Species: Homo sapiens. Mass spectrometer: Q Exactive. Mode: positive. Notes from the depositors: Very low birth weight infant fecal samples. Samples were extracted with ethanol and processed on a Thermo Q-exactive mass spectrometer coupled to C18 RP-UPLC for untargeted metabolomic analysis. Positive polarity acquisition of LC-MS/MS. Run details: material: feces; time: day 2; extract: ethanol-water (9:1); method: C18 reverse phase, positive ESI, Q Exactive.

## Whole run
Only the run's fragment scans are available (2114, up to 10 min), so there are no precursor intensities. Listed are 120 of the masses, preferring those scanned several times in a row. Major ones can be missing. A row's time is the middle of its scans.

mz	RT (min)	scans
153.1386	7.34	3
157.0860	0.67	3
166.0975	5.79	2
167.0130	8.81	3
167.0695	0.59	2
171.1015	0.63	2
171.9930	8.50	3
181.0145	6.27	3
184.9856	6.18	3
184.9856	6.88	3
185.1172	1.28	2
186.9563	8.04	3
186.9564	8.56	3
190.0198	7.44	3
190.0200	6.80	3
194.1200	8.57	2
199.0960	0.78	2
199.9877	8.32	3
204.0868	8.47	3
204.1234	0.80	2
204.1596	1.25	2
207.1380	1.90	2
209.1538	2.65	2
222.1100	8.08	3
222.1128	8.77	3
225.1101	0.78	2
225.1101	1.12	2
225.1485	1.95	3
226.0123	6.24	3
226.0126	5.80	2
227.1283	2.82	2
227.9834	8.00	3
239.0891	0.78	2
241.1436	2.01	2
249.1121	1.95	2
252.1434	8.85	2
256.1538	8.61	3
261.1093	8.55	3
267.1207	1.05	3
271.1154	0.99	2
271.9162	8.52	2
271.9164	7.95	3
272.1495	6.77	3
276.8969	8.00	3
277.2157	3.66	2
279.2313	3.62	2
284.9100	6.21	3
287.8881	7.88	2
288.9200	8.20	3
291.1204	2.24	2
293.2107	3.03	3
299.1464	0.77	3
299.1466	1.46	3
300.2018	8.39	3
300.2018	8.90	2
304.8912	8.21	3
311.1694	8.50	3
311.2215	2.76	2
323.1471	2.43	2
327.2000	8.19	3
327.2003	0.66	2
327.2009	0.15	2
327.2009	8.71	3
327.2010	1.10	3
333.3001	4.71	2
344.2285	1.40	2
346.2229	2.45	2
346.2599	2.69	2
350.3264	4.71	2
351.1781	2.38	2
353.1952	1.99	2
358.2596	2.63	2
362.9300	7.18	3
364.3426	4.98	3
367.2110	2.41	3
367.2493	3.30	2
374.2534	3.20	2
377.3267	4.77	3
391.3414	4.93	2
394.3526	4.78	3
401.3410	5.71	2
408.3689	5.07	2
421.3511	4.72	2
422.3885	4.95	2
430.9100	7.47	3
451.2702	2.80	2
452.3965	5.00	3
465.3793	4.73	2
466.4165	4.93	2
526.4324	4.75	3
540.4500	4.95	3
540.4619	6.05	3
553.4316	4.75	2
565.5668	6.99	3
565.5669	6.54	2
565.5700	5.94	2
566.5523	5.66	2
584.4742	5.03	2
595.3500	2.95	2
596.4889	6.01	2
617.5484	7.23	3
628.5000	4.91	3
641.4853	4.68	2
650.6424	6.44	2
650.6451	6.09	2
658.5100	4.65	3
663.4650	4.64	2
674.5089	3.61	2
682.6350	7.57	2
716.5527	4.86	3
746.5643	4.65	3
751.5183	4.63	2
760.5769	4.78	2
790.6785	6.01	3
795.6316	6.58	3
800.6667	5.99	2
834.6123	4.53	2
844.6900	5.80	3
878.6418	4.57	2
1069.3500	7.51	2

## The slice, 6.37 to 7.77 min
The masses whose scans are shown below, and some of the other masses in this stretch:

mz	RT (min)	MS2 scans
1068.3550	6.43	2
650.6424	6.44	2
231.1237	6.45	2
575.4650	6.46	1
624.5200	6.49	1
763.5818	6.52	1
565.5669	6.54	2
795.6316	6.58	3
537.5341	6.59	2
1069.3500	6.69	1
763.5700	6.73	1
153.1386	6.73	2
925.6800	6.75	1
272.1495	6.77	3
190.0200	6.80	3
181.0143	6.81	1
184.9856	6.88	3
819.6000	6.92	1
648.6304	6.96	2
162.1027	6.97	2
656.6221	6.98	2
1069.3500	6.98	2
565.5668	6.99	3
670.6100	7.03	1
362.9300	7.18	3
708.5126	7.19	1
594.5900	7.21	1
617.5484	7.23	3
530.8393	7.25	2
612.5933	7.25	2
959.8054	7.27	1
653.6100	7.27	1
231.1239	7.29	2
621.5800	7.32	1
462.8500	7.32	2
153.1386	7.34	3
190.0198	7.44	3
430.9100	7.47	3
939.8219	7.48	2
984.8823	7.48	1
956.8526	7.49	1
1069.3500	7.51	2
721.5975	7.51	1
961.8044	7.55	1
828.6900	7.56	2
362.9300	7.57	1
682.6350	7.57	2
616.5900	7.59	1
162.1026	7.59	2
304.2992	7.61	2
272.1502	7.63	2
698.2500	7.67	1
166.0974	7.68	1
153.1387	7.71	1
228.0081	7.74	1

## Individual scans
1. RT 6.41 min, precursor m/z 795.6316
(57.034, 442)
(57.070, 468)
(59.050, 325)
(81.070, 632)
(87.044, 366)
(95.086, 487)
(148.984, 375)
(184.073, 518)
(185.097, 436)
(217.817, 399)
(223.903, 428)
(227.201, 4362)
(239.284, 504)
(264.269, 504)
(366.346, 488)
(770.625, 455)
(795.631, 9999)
By mass alone: 95.086 C7H11+, 87.044 C4H7O2+, 81.070 C6H9+, 59.050 C3H7O+, 57.070 C4H9+, 57.034 C3H5O+. No confident formula. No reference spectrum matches.

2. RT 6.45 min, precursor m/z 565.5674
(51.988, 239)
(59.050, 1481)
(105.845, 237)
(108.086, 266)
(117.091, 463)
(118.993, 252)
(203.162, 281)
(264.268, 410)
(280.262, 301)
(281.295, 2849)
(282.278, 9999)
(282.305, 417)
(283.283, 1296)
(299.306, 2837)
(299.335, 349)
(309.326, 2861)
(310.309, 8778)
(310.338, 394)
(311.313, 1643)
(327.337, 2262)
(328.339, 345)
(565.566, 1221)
[M+H]+ of C36H72N2O2; probably N-[2-(hexadecanoylamino)ethyl]octadecanamide, CCCCCCCCCCCCCCCCCC(=O)NCCNC(=O)CCCCCCCCCCCCCCC or a near isomer. Class: Fatty Acyls.
Fragment ions:
- 565.566 = C36H73N2O2+ (precursor)
- 327.337 = C20H43N2O+
- 310.309 = C20H40NO+
- 309.326 = C20H41N2+
- 299.306 = C18H39N2O+
- 282.278 = C18H36NO+
- 281.295 = C18H37N2+
- 264.268 = C18H34N+
- 117.091 = C6H13O2+
- 59.050 = C3H7O+

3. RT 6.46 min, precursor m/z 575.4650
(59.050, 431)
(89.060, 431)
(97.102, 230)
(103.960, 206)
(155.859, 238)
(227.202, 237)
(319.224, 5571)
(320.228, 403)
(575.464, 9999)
Likely formula C34H64O5 ([M+Na]+, ion C34H64NaO5+). This ion alone may not settle the call.
Fragment ions:
- 575.464 = C34H64NaO5+ (precursor)
- 319.224 = C18H32NaO3+
- 227.202 = C14H27O2+
- 97.102 = C7H13+
- 59.050 = C3H7O+

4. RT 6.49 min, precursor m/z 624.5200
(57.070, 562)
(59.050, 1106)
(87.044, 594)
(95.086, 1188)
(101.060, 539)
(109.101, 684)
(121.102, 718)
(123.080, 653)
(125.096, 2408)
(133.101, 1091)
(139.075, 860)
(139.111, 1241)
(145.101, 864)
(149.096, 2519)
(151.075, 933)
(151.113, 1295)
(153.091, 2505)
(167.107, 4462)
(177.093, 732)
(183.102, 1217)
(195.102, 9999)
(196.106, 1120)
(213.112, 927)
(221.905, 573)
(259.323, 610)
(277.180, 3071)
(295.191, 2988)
Tentative composition C37H70NO6+.
Fragment ions:
- 295.191 = C17H27O4+
- 277.180 = C17H25O3+
- 213.112 = C11H17O4+
- 195.102 = C11H15O3+
- 183.102 = C10H15O3+
- 167.107 = C10H15O2+
- 153.091 = C9H13O2+
- 151.113 = C10H15O+
- 151.075 = C9H11O2+
- 149.096 = C10H13O+
- 145.101 = C11H13+
- 139.111 = C9H15O+
- 139.075 = C8H11O2+
- 133.101 = C10H13+
- 125.096 = C8H13O+
- 123.080 = C8H11O+
- 121.102 = C9H13+
- 109.101 = C8H13+
- 101.060 = C5H9O2+
- 95.086 = C7H11+
- 87.044 = C4H7O2+
- 59.050 = C3H7O+
- 57.070 = C4H9+

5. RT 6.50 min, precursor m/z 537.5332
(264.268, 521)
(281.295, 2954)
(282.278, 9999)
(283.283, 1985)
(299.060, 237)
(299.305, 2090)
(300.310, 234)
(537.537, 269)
[M+H]+ of C34H68N2O2; a weak lead is N-[2-(hexadecanoylamino)ethyl]hexadecanamide, CCCCCCCCCCCCCCCC(=O)NCCNC(=O)CCCCCCCCCCCCCCC or something close to it.
Fragment ions:
- 537.537 = C34H69N2O2+ (precursor)
- 299.305 = C18H39N2O+
- 282.278 = C18H36NO+
- 281.295 = C18H37N2+
- 264.268 = C18H34N+

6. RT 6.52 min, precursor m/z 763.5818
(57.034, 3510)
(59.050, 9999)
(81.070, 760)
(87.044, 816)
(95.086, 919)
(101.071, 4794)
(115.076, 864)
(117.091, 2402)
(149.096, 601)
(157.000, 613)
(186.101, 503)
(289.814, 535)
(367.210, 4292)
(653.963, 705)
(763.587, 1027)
By mass alone: 101.071 C4H9N2O+, 95.086 C7H11+, 87.044 C4H7O2+, 81.070 C6H9+, 59.050 C3H7O+, 57.034 C3H5O+. No confident formula. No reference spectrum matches.

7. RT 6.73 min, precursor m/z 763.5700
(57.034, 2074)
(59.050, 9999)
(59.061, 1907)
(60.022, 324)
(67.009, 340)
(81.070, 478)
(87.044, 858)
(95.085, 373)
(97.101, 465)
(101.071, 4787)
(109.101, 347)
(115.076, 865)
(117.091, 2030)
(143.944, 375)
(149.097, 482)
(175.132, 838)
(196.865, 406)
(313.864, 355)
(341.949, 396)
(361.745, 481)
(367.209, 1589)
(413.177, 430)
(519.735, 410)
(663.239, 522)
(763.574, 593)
By mass alone: 101.071 C4H9N2O+, 87.044 C4H7O2+, 59.061 C2H7N2+, 59.050 C3H7O+, 57.034 C3H5O+. No confident formula. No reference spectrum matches.

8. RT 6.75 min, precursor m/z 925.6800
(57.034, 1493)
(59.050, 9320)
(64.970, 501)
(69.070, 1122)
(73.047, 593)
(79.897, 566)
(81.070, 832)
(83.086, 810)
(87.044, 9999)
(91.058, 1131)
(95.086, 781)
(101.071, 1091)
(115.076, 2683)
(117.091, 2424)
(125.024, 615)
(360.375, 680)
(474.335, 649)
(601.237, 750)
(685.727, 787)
By mass alone: 125.024 C6H5O3+, 101.071 C4H9N2O+, 95.086 C7H11+, 87.044 C4H7O2+, 83.086 C6H11+, 81.070 C6H9+, 69.070 C5H9+, 59.050 C3H7O+, 57.034 C3H5O+. No confident formula. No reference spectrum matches.

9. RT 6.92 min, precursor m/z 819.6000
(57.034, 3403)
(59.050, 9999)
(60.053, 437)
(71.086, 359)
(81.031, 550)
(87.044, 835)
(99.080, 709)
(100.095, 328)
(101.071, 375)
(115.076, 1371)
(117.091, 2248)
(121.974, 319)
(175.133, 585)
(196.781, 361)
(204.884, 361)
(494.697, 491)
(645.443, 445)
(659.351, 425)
By mass alone: 87.044 C4H7O2+, 59.050 C3H7O+, 57.034 C3H5O+. No confident formula. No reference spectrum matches.

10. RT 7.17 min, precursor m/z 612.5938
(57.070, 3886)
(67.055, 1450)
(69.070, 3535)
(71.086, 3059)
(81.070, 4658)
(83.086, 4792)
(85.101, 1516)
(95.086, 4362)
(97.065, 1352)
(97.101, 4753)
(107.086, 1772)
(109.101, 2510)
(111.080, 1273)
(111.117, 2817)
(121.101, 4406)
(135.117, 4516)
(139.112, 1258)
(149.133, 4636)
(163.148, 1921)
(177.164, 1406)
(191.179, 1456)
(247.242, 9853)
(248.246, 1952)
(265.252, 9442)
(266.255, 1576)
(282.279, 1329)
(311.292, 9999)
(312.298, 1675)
Likely formula C38H74O4 ([M+NH4]+, ion C38H78NO4+).
Fragment ions:
- 282.279 = C18H36NO+
- 265.252 = C18H33O+
- 247.242 = C18H31+
- 191.179 = C14H23+
- 177.164 = C13H21+
- 163.148 = C12H19+
- 149.133 = C11H17+
- 139.112 = C9H15O+
- 135.117 = C10H15+
- 121.101 = C9H13+
- 111.117 = C8H15+
- 111.080 = C7H11O+
- 109.101 = C8H13+
- 107.086 = C8H11+
- 97.101 = C7H13+
- 97.065 = C6H9O+
- 95.086 = C7H11+
- 85.101 = C6H13+
- 83.086 = C6H11+
- 81.070 = C6H9+
- 71.086 = C5H11+
- 69.070 = C5H9+
- 67.055 = C5H7+
- 57.070 = C4H9+

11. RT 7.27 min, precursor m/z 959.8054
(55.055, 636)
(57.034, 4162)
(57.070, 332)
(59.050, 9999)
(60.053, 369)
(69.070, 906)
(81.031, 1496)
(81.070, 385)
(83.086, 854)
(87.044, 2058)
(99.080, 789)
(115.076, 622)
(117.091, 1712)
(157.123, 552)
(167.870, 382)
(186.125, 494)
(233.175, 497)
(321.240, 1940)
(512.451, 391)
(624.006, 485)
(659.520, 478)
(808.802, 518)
By mass alone: 157.123 C9H17O2+, 115.076 C6H11O2+, 87.044 C4H7O2+, 83.086 C6H11+, 69.070 C5H9+, 59.050 C3H7O+, 57.034 C3H5O+, 55.055 C4H7+. No confident formula. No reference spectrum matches.

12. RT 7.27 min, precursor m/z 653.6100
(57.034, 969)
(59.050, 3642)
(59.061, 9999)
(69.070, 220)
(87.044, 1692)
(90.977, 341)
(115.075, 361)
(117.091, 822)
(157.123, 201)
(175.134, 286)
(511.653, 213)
By mass alone: 87.044 C4H7O2+, 59.061 C2H7N2+, 59.050 C3H7O+, 57.034 C3H5O+. No confident formula. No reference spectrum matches.

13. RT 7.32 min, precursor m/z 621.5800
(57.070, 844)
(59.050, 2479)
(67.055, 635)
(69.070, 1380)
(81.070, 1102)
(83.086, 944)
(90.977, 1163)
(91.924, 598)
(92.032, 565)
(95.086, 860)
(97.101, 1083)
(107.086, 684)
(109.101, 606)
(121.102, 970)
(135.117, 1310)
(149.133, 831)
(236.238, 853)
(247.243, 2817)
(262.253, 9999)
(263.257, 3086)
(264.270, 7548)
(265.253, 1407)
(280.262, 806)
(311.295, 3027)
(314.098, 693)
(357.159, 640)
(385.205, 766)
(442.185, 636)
By mass alone: 149.133 C11H17+, 135.117 C10H15+, 121.102 C9H13+, 109.101 C8H13+, 107.086 C8H11+, 97.101 C7H13+, 95.086 C7H11+, 83.086 C6H11+, 81.070 C6H9+, 69.070 C5H9+, 67.055 C5H7+, 59.050 C3H7O+, 57.070 C4H9+. No confident formula. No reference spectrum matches.

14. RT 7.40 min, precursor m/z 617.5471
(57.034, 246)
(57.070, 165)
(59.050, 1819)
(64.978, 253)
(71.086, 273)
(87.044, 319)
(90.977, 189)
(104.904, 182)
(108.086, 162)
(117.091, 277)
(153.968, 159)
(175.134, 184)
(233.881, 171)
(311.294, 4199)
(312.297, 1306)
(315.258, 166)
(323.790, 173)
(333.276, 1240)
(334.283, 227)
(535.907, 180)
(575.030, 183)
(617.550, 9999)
This mass peaks at the same time as that of scan 10, and the two masses fit one molecule, C38H74O4, as [M+NH4]+ there and [M+Na]+ here. That would make the ion C38H74NaO4+.
Fragment ions:
- 617.550 = C38H74NaO4+ (precursor)
- 333.276 = C20H38NaO2+
- 311.294 = C20H39O2+
- 175.134 = C9H19O3+
- 117.091 = C6H13O2+
- 87.044 = C4H7O2+
- 71.086 = C5H11+
- 59.050 = C3H7O+
- 57.034 = C3H5O+

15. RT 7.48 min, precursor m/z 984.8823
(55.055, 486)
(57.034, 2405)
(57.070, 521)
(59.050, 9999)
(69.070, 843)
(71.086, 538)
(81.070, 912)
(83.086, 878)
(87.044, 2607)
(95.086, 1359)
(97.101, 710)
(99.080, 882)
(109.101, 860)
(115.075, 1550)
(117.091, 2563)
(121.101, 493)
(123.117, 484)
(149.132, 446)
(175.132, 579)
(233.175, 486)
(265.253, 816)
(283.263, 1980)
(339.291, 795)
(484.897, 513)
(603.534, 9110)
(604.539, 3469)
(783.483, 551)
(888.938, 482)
By mass alone: 109.101 C8H13+, 97.101 C7H13+, 95.086 C7H11+, 87.044 C4H7O2+, 83.086 C6H11+, 81.070 C6H9+, 71.086 C5H11+, 69.070 C5H9+, 59.050 C3H7O+, 57.070 C4H9+, 57.034 C3H5O+. No confident formula. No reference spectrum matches.

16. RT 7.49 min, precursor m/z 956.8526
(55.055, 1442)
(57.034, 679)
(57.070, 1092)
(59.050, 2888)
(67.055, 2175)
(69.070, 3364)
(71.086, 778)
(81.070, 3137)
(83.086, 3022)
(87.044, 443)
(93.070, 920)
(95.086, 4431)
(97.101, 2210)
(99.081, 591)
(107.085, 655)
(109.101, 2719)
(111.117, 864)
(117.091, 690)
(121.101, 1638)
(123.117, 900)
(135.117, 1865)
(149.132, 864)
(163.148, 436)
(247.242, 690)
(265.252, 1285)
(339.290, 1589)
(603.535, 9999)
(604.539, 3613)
By mass alone: 149.132 C11H17+, 135.117 C10H15+, 123.117 C9H15+, 121.101 C9H13+, 111.117 C8H15+, 109.101 C8H13+, 107.085 C8H11+, 97.101 C7H13+, 95.086 C7H11+, 93.070 C7H9+, 83.086 C6H11+, 81.070 C6H9+, 71.086 C5H11+, 69.070 C5H9+, 67.055 C5H7+, 59.050 C3H7O+, 57.070 C4H9+, 57.034 C3H5O+, 55.055 C4H7+. No confident formula. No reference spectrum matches.

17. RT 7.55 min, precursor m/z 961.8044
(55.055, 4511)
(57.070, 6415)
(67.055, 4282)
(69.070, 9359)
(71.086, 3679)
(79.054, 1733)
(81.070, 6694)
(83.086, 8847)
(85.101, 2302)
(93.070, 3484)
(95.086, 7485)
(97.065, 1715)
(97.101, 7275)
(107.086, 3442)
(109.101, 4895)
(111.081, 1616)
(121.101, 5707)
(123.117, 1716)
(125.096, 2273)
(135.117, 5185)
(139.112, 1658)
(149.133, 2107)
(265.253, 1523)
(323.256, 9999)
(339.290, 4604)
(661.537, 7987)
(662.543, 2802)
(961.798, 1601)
By mass alone: 149.133 C11H17+, 135.117 C10H15+, 123.117 C9H15+, 121.101 C9H13+, 109.101 C8H13+, 107.086 C8H11+, 97.101 C7H13+, 95.086 C7H11+, 93.070 C7H9+, 85.101 C6H13+, 83.086 C6H11+, 81.070 C6H9+, 79.054 C6H7+, 71.086 C5H11+, 69.070 C5H9+, 67.055 C5H7+, 57.070 C4H9+, 55.055 C4H7+. No confident formula. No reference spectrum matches.

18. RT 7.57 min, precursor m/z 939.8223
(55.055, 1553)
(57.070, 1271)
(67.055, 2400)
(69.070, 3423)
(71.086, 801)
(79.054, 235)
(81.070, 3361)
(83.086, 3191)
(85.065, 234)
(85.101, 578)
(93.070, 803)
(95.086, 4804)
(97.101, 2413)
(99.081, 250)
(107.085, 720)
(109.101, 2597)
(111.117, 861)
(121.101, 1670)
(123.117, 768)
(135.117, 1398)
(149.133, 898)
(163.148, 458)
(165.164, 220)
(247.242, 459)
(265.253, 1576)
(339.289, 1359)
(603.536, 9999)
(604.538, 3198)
By mass alone: 149.133 C11H17+, 135.117 C10H15+, 123.117 C9H15+, 121.101 C9H13+, 111.117 C8H15+, 109.101 C8H13+, 107.085 C8H11+, 97.101 C7H13+, 95.086 C7H11+, 93.070 C7H9+, 85.101 C6H13+, 83.086 C6H11+, 81.070 C6H9+, 71.086 C5H11+, 69.070 C5H9+, 67.055 C5H7+, 57.070 C4H9+, 55.055 C4H7+. No confident formula. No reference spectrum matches.

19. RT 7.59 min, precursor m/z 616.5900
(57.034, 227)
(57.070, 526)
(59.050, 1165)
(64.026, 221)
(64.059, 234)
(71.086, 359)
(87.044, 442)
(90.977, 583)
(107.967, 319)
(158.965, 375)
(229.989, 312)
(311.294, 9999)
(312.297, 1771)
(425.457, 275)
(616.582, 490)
By mass alone: 59.050 C3H7O+, 57.070 C4H9+. Ranked ion formulas (unconfirmed): C37H78NO5+ 0.40. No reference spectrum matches.

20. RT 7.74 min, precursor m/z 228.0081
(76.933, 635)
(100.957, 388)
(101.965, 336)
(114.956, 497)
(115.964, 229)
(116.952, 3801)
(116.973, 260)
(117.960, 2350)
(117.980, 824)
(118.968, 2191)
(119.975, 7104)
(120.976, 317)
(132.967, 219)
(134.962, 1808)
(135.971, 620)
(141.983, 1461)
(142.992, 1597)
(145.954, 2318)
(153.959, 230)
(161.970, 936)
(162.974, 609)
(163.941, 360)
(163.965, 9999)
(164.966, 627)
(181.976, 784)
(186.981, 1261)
Likely inorganic or metal-containing ion.

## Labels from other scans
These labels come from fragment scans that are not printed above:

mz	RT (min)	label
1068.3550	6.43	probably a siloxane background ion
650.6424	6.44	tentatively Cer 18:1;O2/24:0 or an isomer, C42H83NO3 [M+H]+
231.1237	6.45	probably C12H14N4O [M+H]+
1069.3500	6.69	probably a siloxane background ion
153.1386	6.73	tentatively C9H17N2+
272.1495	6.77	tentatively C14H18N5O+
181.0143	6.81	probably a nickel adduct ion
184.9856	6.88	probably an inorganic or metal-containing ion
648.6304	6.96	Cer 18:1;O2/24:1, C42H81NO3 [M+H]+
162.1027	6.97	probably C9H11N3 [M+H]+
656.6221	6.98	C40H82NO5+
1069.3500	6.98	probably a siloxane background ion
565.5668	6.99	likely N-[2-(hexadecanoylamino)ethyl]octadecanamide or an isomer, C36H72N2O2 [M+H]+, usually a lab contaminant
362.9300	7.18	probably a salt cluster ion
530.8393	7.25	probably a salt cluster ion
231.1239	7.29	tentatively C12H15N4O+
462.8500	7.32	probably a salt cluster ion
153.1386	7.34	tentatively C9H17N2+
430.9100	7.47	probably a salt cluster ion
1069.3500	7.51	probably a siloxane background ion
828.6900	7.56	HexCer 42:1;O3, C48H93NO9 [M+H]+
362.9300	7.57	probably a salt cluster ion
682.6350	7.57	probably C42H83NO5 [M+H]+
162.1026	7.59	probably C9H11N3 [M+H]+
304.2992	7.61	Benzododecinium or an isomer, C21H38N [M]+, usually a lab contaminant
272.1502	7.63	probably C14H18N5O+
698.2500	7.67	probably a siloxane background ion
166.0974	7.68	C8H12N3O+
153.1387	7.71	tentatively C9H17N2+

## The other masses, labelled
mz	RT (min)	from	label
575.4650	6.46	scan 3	probably C34H64O5 [M+Na]+
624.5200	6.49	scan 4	tentatively C37H70NO6+
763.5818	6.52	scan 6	no label
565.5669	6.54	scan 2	likely N-[2-(hexadecanoylamino)ethyl]octadecanamide or an isomer, C36H72N2O2 [M+H]+, usually a lab contaminant
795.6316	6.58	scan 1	no label
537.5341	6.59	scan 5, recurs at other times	tentatively N-[2-(hexadecanoylamino)ethyl]hexadecanamide or an isomer, C34H68N2O2 [M+H]+, usually a lab contaminant (perhaps background, or a peak's tail)
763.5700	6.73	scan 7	no label
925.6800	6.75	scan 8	no label
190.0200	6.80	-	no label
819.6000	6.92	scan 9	no label
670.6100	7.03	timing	probably [M+Na]+ of the molecule that gives 648.6304 (Cer 18:1;O2/24:1)
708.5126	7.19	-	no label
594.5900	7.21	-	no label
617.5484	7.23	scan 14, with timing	probably [M+Na]+ of the molecule that gives 612.5933 (C38H74O4)
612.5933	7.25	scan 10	probably C38H74O4 [M+NH4]+
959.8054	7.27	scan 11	no label
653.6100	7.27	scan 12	no label
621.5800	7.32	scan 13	no label
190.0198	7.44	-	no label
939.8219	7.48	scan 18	no label
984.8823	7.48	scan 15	no label
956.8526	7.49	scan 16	no label
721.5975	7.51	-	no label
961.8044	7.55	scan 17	no label
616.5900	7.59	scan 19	no label
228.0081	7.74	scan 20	probably an inorganic or metal-containing ion

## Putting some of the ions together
- At 6.96 min, 2 masses probably come from one molecule, Cer 18:1;O2/24:1 (C42H81NO3): 648.6304 [M+H]+ and 670.6100 [M+Na]+.
- At 7.25 min, 2 masses probably come from one molecule, C38H74O4: 612.5933 [M+NH4]+ and 617.5484 [M+Na]+.